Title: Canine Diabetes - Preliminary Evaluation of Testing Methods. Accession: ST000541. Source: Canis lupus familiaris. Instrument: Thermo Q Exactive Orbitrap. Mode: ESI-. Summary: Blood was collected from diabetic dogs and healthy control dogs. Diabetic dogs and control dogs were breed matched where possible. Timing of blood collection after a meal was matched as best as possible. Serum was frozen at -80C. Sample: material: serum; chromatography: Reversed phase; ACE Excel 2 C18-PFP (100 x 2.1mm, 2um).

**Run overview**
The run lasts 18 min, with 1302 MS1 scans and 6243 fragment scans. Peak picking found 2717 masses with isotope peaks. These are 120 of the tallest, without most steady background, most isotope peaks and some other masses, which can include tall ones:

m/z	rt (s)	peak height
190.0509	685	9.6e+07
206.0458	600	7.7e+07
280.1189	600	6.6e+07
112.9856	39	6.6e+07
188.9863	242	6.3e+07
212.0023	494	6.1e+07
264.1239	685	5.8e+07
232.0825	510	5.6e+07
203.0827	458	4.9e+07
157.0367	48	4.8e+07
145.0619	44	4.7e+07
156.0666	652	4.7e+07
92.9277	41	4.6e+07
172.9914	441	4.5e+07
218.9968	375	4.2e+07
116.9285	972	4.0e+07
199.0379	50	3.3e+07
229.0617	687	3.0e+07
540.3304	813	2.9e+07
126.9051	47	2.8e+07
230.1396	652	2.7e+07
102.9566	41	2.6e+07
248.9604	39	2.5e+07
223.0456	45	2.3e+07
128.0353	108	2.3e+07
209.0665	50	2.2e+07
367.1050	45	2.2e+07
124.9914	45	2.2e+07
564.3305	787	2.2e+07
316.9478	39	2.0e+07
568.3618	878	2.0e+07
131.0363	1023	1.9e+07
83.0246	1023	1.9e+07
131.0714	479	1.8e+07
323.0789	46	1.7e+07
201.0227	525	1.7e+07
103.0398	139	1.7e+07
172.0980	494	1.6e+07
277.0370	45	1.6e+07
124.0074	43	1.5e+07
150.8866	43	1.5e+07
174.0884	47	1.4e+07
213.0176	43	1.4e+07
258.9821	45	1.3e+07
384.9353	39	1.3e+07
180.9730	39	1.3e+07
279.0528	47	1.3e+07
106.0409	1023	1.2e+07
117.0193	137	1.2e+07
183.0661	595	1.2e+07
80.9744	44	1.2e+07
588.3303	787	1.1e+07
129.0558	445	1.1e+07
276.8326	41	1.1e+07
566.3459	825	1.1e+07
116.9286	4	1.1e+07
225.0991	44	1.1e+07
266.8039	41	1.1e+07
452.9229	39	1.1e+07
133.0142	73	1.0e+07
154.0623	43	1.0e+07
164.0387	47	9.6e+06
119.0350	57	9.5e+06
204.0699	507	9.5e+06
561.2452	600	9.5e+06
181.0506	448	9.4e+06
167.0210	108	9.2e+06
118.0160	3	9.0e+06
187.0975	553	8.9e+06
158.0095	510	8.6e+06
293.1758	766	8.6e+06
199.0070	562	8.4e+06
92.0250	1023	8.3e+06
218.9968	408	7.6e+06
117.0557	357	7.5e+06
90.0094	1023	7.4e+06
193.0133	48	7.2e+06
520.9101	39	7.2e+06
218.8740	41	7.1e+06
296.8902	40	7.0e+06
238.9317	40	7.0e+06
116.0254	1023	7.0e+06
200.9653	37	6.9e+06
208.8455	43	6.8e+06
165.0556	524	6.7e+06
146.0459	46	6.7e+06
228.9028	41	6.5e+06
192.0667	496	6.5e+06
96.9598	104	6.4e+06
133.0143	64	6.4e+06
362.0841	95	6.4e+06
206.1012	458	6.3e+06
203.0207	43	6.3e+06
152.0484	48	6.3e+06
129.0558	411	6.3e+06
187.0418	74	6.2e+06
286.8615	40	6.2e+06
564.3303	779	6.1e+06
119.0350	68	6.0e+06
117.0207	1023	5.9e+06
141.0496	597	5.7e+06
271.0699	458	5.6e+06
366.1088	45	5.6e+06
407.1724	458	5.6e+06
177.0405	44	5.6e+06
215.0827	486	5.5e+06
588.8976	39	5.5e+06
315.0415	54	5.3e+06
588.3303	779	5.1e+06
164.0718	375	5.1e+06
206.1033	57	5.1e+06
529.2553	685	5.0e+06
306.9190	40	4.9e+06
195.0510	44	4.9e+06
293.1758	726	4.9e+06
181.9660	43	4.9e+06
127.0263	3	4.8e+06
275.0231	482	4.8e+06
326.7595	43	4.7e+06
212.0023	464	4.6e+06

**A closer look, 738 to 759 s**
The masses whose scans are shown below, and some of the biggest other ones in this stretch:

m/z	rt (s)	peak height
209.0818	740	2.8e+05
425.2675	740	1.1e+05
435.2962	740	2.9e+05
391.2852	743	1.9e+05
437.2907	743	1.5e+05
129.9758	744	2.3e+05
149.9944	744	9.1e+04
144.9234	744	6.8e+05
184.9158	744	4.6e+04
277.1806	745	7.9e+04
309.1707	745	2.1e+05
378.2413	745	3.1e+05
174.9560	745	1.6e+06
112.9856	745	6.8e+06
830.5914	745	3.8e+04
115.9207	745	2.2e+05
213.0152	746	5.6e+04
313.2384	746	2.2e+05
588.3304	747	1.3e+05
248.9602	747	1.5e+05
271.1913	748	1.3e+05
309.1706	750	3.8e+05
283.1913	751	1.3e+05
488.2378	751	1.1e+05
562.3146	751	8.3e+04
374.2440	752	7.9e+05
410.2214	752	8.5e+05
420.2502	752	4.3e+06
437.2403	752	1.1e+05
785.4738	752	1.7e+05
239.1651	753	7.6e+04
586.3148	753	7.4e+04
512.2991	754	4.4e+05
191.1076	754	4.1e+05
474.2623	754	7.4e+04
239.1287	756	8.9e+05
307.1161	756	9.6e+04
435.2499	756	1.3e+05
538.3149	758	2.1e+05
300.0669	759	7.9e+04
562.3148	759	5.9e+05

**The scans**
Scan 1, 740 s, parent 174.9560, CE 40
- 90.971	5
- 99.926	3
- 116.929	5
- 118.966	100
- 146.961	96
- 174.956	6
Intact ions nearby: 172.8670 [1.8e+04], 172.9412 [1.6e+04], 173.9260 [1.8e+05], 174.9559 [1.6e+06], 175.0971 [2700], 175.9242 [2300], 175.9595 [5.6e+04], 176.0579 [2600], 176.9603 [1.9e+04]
Likely calcium adduct ion: CaC3H3O6-.

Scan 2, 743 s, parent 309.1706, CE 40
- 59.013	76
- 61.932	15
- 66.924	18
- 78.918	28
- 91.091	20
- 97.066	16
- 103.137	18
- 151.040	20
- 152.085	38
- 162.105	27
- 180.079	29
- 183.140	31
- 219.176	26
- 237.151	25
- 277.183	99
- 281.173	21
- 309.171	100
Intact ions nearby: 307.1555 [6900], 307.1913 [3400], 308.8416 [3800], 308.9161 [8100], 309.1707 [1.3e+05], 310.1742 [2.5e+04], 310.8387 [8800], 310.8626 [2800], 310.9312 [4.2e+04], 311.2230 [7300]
Ion formula C17H25O5-; adduct and structure open.
Ranked candidates for C17H26O5 [M-H]-: 0.05 10-Oxo-dihydrobotrydial, CC(=O)OC1CC(C)C2C(=O)OCC3(C)CC(C)(C)C1C23O; 0.04 10-dehydroxy dihydrobotrydialone, CC(=O)OC1CC(C)C2COC(=O)C3(C)CC(C)(C)C1C23O; 0.03 Botrydial, CC(=O)OC1CC(C)C(C=O)C2(O)C1C(C)(C)CC2(C)C=O; 0.88 other
Assigned peaks: 59.013 C2H3O2-; 97.066 C6H9O-; 151.040 C8H7O3-; 152.085 C9H12O2-•; 162.105 C11H14O-•; 180.079 C10H12O3-•; 183.140 C11H19O2-; 219.176 C15H23O- (C2H2O4 lost); 309.171 precursor

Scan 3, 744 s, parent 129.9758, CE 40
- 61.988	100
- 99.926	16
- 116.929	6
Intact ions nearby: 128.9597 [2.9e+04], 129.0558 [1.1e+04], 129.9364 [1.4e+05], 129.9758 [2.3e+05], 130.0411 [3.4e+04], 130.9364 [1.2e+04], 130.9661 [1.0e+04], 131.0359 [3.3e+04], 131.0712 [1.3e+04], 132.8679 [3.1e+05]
Reads as inorganic or metal-containing ion.

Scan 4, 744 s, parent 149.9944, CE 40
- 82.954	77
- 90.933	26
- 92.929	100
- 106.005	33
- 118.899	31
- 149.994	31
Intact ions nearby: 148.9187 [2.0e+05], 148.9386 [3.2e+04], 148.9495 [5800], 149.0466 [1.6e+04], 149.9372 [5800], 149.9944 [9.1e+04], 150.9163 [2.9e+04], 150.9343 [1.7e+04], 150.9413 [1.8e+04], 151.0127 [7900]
Reads as inorganic or metal-containing ion.

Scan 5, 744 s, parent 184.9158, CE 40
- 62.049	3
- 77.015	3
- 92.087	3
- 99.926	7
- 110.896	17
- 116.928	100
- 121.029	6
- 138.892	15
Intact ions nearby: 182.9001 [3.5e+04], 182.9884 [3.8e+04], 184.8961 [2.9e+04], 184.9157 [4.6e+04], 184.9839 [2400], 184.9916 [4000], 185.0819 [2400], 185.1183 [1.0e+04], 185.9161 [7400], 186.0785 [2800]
Reads as inorganic or metal-containing ion. The spectrum may be mixed.

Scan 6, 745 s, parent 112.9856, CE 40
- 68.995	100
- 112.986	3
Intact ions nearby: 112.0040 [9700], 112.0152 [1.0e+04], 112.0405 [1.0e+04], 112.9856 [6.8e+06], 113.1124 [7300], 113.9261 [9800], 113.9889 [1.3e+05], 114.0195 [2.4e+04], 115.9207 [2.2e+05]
Likely Trifluoroacetic acid, O=C(O)C(F)(F)F (C2HF3O2, [M-H]-). Likely class: Carboxylic acids and derivatives.
Ranked candidates for C2HF3O2 [M-H]-: 0.81 Trifluoroacetic acid, O=C(O)C(F)(F)F; 0.19 other
Assigned peaks: 68.995 CF3- (CO2 lost); 112.986 precursor

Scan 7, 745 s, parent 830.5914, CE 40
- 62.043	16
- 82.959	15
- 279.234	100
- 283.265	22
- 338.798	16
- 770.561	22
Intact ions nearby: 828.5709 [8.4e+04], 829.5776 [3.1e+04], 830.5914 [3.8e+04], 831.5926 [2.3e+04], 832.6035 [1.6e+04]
C45H85NO10P-; most likely C44H84NO8P as [M+HCOO]-. No structure assigned. Likely class: Glycerophospholipids. This scan alone may not settle the call.
Assigned peaks: 283.265 C18H35O2-

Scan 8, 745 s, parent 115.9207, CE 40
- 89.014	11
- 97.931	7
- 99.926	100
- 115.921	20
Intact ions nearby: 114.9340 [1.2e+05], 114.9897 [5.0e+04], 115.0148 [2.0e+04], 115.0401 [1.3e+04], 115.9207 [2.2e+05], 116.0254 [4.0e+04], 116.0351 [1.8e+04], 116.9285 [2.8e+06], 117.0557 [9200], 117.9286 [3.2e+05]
Reads as inorganic or metal-containing ion. This scan alone may not settle the call.

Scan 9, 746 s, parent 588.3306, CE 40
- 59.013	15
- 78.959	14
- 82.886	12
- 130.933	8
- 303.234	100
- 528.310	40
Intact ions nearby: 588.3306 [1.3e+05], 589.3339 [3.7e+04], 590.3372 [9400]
Lipid: LPC 20:4 (C28H50NO7P, [M+HCOO]-). Double-bond position and branching are not determined.
Assigned peaks: 59.013 C2H3O2-; 78.959 O3P-; 303.234 C20H31O2-; 528.310 C27H47NO7P- (C2H4O2 lost)

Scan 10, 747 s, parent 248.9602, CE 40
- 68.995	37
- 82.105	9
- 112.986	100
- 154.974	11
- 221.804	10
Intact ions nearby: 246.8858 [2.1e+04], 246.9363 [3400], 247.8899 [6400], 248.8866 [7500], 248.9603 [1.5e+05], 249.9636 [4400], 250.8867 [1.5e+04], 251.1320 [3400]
Ion formula C10H2O6P-; adduct and structure open. May be an in-source fragment. Much of the strong signal is not assigned to this ion.

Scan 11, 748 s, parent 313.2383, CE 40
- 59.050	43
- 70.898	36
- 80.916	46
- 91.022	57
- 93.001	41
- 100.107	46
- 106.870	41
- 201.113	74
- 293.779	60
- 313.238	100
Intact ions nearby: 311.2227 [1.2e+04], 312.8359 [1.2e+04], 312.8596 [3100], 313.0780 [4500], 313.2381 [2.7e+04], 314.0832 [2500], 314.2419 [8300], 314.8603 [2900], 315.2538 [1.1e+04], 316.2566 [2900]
Tentative composition C18H33O4-. Much of the strong signal is not assigned to this ion.

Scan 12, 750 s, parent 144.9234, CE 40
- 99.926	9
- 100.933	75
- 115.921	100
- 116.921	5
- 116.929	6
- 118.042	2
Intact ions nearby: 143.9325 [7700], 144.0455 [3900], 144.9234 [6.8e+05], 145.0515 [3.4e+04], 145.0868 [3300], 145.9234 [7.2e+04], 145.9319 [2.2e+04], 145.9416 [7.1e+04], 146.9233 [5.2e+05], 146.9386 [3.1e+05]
Reads as inorganic or metal-containing ion.

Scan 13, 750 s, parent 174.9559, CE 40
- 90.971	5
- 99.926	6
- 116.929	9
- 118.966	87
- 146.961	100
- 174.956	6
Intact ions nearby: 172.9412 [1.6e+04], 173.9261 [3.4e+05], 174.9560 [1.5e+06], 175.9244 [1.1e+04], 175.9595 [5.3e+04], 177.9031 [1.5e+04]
Likely calcium adduct ion: CaC3H3O6-.

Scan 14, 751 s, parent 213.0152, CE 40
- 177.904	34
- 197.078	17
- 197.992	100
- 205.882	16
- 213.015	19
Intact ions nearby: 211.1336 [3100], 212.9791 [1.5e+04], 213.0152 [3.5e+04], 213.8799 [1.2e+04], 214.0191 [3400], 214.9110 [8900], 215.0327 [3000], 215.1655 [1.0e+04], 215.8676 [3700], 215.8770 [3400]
Tentative composition C7H5N2O6-.
Ranked candidates for C7H6N2O6 [M-H]-: 0.09 COc1cc([N+](=O)[O-])c(O)cc1[N+](=O)[O-] (in silico); 0.04 2-Methoxy-4,6-dinitrophenol, COc1cc([N+](=O)[O-])cc([N+](=O)[O-])c1O; 0.87 other

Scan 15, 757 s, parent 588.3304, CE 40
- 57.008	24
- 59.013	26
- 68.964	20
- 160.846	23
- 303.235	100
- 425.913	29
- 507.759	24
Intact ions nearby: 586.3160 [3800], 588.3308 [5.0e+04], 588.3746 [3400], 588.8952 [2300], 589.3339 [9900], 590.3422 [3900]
Ion formula C29H51NO9P-; adduct and structure open. This scan alone may not settle the call.

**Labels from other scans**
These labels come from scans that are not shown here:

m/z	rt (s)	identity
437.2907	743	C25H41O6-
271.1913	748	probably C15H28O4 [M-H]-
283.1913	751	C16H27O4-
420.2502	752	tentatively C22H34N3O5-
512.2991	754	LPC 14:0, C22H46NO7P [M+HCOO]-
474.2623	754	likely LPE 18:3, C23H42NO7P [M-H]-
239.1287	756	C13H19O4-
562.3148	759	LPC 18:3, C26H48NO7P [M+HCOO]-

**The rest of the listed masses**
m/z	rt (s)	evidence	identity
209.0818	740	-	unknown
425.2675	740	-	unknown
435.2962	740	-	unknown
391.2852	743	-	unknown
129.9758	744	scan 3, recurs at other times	probably an inorganic or metal-containing ion (perhaps background, or a peak's tail)
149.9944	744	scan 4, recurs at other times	probably an inorganic or metal-containing ion (perhaps background, or a peak's tail)
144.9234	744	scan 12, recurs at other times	probably an inorganic or metal-containing ion (perhaps background, or a peak's tail)
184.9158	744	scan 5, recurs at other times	probably an inorganic or metal-containing ion (perhaps background, or a peak's tail)
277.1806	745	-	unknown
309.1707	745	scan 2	C17H25O5-
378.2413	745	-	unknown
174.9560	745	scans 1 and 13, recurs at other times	probably a calcium adduct ion (perhaps background, or a peak's tail)
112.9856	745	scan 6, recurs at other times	likely Trifluoroacetic acid, C2HF3O2 [M-H]-, usually a lab contaminant (perhaps background, or a peak's tail)
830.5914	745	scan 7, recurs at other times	probably C44H84NO8P [M+HCOO]- (perhaps background, or a peak's tail)
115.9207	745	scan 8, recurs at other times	probably an inorganic or metal-containing ion (perhaps background, or a peak's tail)
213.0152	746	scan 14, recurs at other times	tentatively C7H5N2O6- (perhaps background, or a peak's tail)
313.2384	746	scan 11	tentatively C18H33O4- (the spectrum may be mixed)
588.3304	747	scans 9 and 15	LPC 20:4, C28H50NO7P [M+HCOO]-
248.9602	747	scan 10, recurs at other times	probably C10H2O6P- (the spectrum may be mixed) (perhaps background, or a peak's tail)
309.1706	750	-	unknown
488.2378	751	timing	probably [M+HCOO+HCOONa]- of the molecule that gives 420.2502 (tentatively C21H33N3O3)
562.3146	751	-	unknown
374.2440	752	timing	probably [M-H]- of the molecule that gives 420.2502 (tentatively C21H33N3O3)
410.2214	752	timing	probably [M+Cl]- of the molecule that gives 420.2502 (tentatively C21H33N3O3)
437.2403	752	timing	probably [M+NO3]- of the molecule that gives 420.2502 (tentatively C21H33N3O3)
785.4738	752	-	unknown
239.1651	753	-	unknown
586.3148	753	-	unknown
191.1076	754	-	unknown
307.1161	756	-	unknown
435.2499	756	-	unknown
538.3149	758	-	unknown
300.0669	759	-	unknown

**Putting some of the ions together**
- At 752 s, 5 masses probably come from one molecule, C21H33N3O3: 420.2502 [M+HCOO]-, 374.2440 [M-H]-, 410.2214 [M+Cl]-, 437.2403 [M+NO3]- and 488.2378 [M+HCOO+HCOONa]-.